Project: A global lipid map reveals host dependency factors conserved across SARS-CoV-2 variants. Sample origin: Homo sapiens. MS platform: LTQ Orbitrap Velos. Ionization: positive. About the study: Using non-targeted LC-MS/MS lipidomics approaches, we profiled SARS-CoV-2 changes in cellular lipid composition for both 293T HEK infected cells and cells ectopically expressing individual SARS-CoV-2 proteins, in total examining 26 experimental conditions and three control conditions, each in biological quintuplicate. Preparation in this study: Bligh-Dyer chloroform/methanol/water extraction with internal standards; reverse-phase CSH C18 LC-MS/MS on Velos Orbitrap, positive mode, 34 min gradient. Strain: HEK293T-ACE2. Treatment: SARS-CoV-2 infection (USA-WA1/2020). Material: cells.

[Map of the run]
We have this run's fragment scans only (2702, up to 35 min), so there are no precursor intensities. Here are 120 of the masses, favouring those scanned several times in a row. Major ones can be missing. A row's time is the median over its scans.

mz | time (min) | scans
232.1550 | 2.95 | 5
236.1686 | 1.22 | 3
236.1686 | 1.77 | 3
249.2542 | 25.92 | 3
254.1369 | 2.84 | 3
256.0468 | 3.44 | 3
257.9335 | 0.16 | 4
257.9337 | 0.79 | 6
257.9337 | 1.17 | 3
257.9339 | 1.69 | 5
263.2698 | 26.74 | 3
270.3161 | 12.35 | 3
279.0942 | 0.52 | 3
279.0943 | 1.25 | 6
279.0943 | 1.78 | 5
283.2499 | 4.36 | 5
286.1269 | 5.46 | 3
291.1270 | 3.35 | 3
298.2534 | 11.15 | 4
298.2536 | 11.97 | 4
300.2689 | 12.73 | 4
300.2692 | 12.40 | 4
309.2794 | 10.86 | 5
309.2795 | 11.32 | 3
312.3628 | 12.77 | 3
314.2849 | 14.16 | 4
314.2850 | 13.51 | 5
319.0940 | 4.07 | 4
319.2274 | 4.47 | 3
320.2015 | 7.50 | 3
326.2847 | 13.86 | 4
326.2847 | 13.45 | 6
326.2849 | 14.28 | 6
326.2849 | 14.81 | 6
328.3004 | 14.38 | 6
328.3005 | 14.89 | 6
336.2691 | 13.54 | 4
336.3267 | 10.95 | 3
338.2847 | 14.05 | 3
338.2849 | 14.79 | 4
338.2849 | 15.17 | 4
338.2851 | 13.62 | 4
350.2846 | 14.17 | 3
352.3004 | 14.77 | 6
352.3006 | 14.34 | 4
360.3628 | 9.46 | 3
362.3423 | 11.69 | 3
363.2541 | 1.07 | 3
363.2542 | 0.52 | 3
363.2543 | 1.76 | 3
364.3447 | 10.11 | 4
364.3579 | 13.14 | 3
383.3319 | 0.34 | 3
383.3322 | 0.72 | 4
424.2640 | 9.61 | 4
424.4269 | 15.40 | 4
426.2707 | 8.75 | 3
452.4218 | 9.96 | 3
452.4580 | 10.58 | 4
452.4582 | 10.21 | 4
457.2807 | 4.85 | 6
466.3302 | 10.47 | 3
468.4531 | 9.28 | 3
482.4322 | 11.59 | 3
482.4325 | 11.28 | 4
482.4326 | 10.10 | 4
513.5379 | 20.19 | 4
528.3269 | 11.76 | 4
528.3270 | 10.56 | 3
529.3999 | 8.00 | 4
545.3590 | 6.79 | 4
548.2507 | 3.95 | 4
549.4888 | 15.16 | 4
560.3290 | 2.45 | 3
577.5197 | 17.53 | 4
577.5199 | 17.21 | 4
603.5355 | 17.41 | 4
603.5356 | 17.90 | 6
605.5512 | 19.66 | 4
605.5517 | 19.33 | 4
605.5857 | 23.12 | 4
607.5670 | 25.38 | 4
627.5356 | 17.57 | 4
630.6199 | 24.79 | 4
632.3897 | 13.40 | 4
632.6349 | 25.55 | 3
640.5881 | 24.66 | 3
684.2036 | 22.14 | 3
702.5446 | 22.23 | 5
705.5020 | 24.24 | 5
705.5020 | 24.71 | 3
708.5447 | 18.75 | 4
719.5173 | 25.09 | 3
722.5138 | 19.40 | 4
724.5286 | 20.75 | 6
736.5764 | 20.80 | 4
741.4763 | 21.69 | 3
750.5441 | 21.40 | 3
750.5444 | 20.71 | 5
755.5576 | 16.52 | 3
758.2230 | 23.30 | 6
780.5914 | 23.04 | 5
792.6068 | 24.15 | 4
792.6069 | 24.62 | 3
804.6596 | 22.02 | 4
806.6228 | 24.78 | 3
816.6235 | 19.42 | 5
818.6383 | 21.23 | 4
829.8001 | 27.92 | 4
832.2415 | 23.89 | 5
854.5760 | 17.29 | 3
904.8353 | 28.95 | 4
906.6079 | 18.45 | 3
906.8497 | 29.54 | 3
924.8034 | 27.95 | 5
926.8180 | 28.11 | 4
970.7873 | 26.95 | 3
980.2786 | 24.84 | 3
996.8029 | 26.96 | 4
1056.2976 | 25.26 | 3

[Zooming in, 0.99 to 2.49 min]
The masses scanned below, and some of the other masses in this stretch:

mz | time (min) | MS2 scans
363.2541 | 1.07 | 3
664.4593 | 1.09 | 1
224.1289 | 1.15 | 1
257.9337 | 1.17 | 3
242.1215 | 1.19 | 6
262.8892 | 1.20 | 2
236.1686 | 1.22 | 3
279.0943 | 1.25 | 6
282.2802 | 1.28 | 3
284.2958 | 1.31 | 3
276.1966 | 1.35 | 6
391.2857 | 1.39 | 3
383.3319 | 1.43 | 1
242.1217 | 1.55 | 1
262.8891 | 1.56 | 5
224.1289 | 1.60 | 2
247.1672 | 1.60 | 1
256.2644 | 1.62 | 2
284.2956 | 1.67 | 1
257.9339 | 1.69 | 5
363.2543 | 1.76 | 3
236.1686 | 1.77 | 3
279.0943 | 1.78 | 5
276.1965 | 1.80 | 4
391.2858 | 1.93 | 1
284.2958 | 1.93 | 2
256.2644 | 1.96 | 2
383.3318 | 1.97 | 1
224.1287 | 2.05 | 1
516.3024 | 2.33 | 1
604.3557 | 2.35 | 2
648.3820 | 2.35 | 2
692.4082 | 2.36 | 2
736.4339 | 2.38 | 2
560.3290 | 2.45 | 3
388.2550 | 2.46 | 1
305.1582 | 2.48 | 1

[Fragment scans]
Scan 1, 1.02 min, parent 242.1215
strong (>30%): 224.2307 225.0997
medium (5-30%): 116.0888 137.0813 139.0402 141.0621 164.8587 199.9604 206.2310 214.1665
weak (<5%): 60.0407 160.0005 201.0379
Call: Tentative composition C12H20NO2S+. Much of the strong signal is not assigned to this ion.

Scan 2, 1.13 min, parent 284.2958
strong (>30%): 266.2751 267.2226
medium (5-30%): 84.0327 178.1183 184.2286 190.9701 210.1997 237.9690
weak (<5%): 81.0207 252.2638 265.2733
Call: Tentative composition C18H38NO+. A better scan would help confirm this. Much of the strong signal is not assigned to this ion.

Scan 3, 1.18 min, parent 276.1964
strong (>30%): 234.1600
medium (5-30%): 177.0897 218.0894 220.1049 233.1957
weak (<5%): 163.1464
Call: Tentative composition C17H26NO2+. A better scan would help confirm this.

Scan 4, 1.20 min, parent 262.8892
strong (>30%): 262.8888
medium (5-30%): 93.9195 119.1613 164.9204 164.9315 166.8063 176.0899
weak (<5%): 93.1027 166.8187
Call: Likely inorganic or metal-containing ion. Confidence 0.65.

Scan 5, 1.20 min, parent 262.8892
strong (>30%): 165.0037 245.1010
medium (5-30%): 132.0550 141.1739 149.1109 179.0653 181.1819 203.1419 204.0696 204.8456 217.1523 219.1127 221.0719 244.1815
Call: Likely inorganic or metal-containing ion. A better scan would help confirm this. Confidence 0.78.

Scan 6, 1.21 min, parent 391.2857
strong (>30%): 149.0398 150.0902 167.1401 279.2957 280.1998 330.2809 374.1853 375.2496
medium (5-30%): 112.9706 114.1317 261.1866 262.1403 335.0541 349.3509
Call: Tentative composition C24H39O4+. A better scan would help confirm this. Much of the strong signal is not assigned to this ion.

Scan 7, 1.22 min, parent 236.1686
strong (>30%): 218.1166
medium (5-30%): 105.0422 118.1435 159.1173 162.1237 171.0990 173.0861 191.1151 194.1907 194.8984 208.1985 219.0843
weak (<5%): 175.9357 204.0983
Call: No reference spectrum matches. Formula: undetermined.

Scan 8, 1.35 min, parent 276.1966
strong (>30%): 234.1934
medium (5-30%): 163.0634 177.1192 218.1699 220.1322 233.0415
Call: Tentative composition C17H26NO2+. A better scan would help confirm this. Much of the strong signal is not assigned to this ion.

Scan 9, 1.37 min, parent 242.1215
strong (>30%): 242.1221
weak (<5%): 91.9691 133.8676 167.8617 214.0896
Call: Tentative composition C12H20NO2S+.

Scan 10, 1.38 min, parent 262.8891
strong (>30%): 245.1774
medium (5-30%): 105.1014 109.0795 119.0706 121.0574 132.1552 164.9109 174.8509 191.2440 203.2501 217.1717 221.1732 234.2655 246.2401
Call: Likely inorganic or metal-containing ion. A better scan would help confirm this. Confidence 0.78.

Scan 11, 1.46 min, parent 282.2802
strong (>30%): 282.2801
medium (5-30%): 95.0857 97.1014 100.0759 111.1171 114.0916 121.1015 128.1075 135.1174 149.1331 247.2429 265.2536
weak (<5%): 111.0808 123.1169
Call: Tentatively the lipid FA 18:1 amide (C18H35NO, [M+H]+). Confidence 0.61.
Annotated peaks:
m/z 95.0857 C7H11+
m/z 97.1014 C7H13+
m/z 100.0759 C5H10NO+
m/z 111.0808 C7H11O+
m/z 111.1171 C8H15+
m/z 114.0916 C6H12NO+
m/z 121.1015 C9H13+
m/z 123.1169 C9H15+
m/z 128.1075 C7H14NO+
m/z 135.1174 C10H15+
m/z 149.1331 C11H17+
m/z 247.2429 C18H31+ (loss of H2O + NH3)
m/z 265.2536 C18H33O+ (loss of NH3)
m/z 282.2801 precursor

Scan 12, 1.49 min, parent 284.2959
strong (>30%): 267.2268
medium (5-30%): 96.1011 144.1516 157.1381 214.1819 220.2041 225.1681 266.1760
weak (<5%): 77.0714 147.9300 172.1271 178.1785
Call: Tentative composition C18H38NO+. A better scan would help confirm this. Much of the strong signal is not assigned to this ion.

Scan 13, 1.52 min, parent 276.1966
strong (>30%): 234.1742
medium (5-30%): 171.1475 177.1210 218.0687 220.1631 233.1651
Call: Ion formula C17H26NO2+; adduct and structure open. A better scan would help confirm this. Much of the strong signal is not assigned to this ion.

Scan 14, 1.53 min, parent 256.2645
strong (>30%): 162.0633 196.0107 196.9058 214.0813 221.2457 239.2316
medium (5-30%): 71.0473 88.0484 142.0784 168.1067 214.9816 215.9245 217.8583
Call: Tentative composition C16H34NO+. A better scan would help confirm this. Much of the strong signal is not assigned to this ion.

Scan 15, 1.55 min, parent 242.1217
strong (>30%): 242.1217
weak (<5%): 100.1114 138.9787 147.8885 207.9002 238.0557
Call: Tentative composition C12H20NO2S+. A better scan would help confirm this.

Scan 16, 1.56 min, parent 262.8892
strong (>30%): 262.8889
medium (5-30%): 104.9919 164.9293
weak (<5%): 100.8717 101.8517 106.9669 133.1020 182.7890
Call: Likely inorganic or metal-containing ion. Confidence 0.65.

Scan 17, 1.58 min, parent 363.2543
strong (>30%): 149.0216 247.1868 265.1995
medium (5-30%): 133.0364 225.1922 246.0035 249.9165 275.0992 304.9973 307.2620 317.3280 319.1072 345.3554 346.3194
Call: Tentative composition C22H35O4+. A better scan would help confirm this. Much of the strong signal is not assigned to this ion.

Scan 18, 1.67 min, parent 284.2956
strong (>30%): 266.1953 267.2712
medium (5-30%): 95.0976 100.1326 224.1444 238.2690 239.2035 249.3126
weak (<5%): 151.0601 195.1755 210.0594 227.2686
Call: Tentative composition C18H38NO+.

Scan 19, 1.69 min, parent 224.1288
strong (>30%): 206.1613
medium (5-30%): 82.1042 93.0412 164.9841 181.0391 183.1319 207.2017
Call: Tentative composition C12H18NO3+. A better scan would help confirm this. Much of the strong signal is not assigned to this ion.

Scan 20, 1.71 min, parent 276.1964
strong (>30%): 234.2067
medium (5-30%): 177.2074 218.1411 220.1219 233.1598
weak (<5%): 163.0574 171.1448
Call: Ion formula C17H26NO2+; adduct and structure open. A better scan would help confirm this. Much of the strong signal is not assigned to this ion.

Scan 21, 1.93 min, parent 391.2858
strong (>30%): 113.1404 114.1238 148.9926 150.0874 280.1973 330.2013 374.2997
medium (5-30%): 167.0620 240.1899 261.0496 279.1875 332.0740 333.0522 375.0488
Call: Tentative composition C24H39O4+. A better scan would help confirm this. Much of the strong signal is not assigned to this ion.

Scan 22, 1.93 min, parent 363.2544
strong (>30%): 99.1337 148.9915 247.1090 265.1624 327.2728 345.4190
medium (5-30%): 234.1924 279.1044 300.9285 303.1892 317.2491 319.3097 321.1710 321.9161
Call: Tentative composition C22H35O4+. A better scan would help confirm this. Much of the strong signal is not assigned to this ion.

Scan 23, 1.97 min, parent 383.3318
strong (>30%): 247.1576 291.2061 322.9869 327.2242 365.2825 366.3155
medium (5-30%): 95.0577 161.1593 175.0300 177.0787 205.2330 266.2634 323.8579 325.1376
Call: Tentative composition C27H43O+. A better scan would help confirm this. Much of the strong signal is not assigned to this ion.

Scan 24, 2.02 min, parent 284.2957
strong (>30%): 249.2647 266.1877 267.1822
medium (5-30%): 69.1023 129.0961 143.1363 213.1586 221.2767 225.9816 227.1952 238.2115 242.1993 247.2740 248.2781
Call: Tentative composition C18H38NO+. Much of the strong signal is not assigned to this ion.

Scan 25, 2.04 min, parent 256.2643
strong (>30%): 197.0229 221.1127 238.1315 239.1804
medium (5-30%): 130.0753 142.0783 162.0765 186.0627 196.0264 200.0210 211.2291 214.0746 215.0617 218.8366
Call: Tentative composition C16H34NO+. A better scan would help confirm this. Much of the strong signal is not assigned to this ion.

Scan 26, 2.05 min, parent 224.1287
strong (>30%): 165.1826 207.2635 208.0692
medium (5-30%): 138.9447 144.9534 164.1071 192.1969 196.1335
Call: Tentative composition C12H18NO3+. A better scan would help confirm this. Much of the strong signal is not assigned to this ion.

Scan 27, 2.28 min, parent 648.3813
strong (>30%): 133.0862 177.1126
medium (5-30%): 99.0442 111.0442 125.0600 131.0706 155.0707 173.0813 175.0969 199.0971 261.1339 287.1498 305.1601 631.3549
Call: C28H58NO15+; most likely C28H54O15 as [M+NH4]+. No structure assigned. Confidence 0.78.
Annotated peaks:
m/z 99.0442 C5H7O2+
m/z 111.0442 C6H7O2+
m/z 125.0600 C7H9O2+
m/z 131.0706 C6H11O3+
m/z 133.0862 C6H13O3+
m/z 155.0707 C8H11O3+
m/z 173.0813 C8H13O4+
m/z 175.0969 C8H15O4+
m/z 177.1126 C8H17O4+
m/z 199.0971 C10H15O4+
m/z 261.1339 C12H21O6+
m/z 287.1498 C14H23O6+
m/z 305.1601 C14H25O7+
m/z 631.3549 C28H55O15+ (loss of NH3)

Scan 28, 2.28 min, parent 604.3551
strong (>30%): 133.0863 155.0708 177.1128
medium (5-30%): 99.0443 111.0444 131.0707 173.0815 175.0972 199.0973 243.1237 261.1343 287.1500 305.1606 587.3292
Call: C26H54NO14+; most likely C26H50O14 as [M+NH4]+. No structure assigned. Confidence 0.78.
Annotated peaks:
m/z 99.0443 C5H7O2+
m/z 111.0444 C6H7O2+
m/z 131.0707 C6H11O3+
m/z 133.0863 C6H13O3+
m/z 155.0708 C8H11O3+
m/z 173.0815 C8H13O4+
m/z 175.0972 C8H15O4+
m/z 177.1128 C8H17O4+
m/z 199.0973 C10H15O4+
m/z 243.1237 C12H19O5+
m/z 261.1343 C12H21O6+
m/z 287.1500 C14H23O6+
m/z 305.1606 C14H25O7+
m/z 587.3292 C26H51O14+ (loss of NH3)

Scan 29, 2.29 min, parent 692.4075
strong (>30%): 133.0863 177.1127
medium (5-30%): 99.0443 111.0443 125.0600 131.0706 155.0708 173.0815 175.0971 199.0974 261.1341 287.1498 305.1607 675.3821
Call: Tentative composition C30H62NO16+. Confidence 0.52.
Annotated peaks:
m/z 99.0443 C5H7O2+
m/z 111.0443 C6H7O2+
m/z 125.0600 C7H9O2+
m/z 131.0706 C6H11O3+
m/z 133.0863 C6H13O3+
m/z 155.0708 C8H11O3+
m/z 173.0815 C8H13O4+
m/z 175.0971 C8H15O4+
m/z 177.1127 C8H17O4+
m/z 199.0974 C10H15O4+
m/z 261.1341 C12H21O6+
m/z 287.1498 C14H23O6+
m/z 305.1607 C14H25O7+
m/z 675.3821 C30H59O16+ (loss of NH3)

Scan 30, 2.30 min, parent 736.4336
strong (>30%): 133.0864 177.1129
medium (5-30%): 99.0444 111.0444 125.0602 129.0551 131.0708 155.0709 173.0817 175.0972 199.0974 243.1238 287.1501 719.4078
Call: Tentative composition C32H66NO17+. Confidence 0.57.
Annotated peaks:
m/z 99.0444 C5H7O2+
m/z 111.0444 C6H7O2+
m/z 125.0602 C7H9O2+
m/z 129.0551 C6H9O3+
m/z 131.0708 C6H11O3+
m/z 133.0864 C6H13O3+
m/z 155.0709 C8H11O3+
m/z 173.0817 C8H13O4+
m/z 175.0972 C8H15O4+
m/z 177.1129 C8H17O4+
m/z 199.0974 C10H15O4+
m/z 243.1238 C12H19O5+
m/z 287.1501 C14H23O6+
m/z 719.4078 C32H63O17+ (loss of NH3)

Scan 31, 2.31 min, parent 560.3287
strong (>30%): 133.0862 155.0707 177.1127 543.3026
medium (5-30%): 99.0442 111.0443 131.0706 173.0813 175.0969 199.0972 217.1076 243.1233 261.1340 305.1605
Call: C24H50NO13+; most likely C24H46O13 as [M+NH4]+. No structure assigned. Confidence 0.81.
Annotated peaks:
m/z 99.0442 C5H7O2+
m/z 111.0443 C6H7O2+
m/z 131.0706 C6H11O3+
m/z 133.0862 C6H13O3+
m/z 155.0707 C8H11O3+
m/z 173.0813 C8H13O4+
m/z 175.0969 C8H15O4+
m/z 177.1127 C8H17O4+
m/z 199.0972 C10H15O4+
m/z 217.1076 C10H17O5+
m/z 243.1233 C12H19O5+
m/z 261.1340 C12H21O6+
m/z 305.1605 C14H25O7+
m/z 543.3026 C24H47O13+ (loss of NH3)

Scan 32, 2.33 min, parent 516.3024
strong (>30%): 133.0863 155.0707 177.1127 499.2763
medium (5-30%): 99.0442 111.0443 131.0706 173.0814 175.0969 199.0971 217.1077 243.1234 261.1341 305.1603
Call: C22H46NO12+; most likely C22H42O12 as [M+NH4]+. No structure assigned. Confidence 0.81.
Structure candidates for C22H42O12 [M+NH4]+, most likely first:
OCCOCCOCCOCCOC1COC2C(OCCOCCOCCOCCO)COC12 0.11
O=C(CCCCC(=O)OCCOCCOCCOCCO)OCCOCCOCCOCCO 0.05
not listed 0.84
Annotated peaks:
m/z 99.0442 C5H7O2+
m/z 111.0443 C6H7O2+
m/z 131.0706 C6H11O3+
m/z 133.0863 C6H13O3+
m/z 155.0707 C8H11O3+
m/z 173.0814 C8H13O4+
m/z 175.0969 C8H15O4+
m/z 177.1127 C8H17O4+
m/z 199.0971 C10H15O4+
m/z 217.1077 C10H17O5+
m/z 243.1234 C12H19O5+
m/z 261.1341 C12H21O6+
m/z 499.2763 C22H43O12+ (loss of NH3)

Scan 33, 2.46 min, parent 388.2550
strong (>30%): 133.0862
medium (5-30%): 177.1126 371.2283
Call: C16H34O9, seen as [M+NH4]+; assigned to Octaethylene glycol, OCCOCCOCCOCCOCCOCCOCCOCCO. Confidence 0.92. Class: Organooxygen compounds.
Structure candidates for C16H34O9 [M+NH4]+, most likely first:
Octaethylene glycol, OCCOCCOCCOCCOCCOCCOCCOCCO 0.92
not listed 0.08
Annotated peaks:
m/z 133.0862 C6H13O3+
m/z 177.1126 C8H17O4+
m/z 371.2283 C16H35O9+ (loss of NH3)

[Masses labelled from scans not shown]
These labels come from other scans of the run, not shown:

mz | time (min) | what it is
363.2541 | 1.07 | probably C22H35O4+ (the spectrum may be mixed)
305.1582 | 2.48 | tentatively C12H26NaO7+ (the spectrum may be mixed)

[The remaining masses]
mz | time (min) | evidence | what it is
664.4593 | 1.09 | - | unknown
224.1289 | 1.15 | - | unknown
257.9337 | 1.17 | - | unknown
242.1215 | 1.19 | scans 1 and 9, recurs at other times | tentatively C12H20NO2S+ (the spectrum may be mixed) (perhaps background, or a peak's tail)
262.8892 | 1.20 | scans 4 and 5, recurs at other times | probably an inorganic or metal-containing ion (perhaps background, or a peak's tail)
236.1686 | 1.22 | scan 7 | unknown
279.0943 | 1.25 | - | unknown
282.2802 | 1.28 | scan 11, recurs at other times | tentatively FA 18:1 amide, C18H35NO [M+H]+, usually a lab contaminant (perhaps background, or a peak's tail)
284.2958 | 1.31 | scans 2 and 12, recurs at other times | tentatively C18H38NO+ (the spectrum may be mixed) (perhaps background, or a peak's tail)
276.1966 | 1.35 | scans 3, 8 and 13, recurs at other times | tentatively C17H26NO2+ (perhaps background, or a peak's tail)
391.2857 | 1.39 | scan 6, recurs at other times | tentatively C24H39O4+ (the spectrum may be mixed) (perhaps background, or a peak's tail)
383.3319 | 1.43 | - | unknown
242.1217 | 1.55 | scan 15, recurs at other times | tentatively C12H20NO2S+ (perhaps background, or a peak's tail)
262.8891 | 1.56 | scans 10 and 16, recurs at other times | probably an inorganic or metal-containing ion (perhaps background, or a peak's tail)
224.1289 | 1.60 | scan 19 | tentatively C12H18NO3+ (the spectrum may be mixed)
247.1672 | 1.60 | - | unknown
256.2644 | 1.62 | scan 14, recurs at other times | tentatively C16H34NO+ (the spectrum may be mixed) (perhaps background, or a peak's tail)
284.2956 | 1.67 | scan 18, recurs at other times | tentatively C18H38NO+ (perhaps background, or a peak's tail)
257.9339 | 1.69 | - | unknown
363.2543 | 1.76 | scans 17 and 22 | tentatively C22H35O4+ (the spectrum may be mixed)
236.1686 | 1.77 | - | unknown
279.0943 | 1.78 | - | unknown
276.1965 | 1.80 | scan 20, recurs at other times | probably C17H26NO2+ (the spectrum may be mixed) (perhaps background, or a peak's tail)
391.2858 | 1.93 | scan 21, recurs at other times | tentatively C24H39O4+ (the spectrum may be mixed) (perhaps background, or a peak's tail)
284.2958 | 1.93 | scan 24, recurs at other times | tentatively C18H38NO+ (the spectrum may be mixed) (perhaps background, or a peak's tail)
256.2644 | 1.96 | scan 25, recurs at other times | tentatively C16H34NO+ (the spectrum may be mixed) (perhaps background, or a peak's tail)
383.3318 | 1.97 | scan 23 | tentatively C27H43O+ (the spectrum may be mixed)
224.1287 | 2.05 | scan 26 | tentatively C12H18NO3+ (the spectrum may be mixed)
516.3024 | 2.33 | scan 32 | probably C22H42O12 [M+NH4]+, in a PEG-type series, so probably a contaminant
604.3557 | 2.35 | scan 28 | probably C26H50O14 [M+NH4]+, in a PEG-type series, so probably a contaminant
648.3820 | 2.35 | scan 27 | probably C28H54O15 [M+NH4]+, in a PEG-type series, so probably a contaminant
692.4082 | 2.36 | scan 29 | tentatively C30H62NO16+, in a PEG-type series, so probably a contaminant
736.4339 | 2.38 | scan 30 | tentatively C32H66NO17+, in a PEG-type series, so probably a contaminant
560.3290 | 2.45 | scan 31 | probably C24H46O13 [M+NH4]+, in a PEG-type series, so probably a contaminant
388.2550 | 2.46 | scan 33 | Octaethylene glycol, C16H34O9 [M+NH4]+, usually a lab contaminant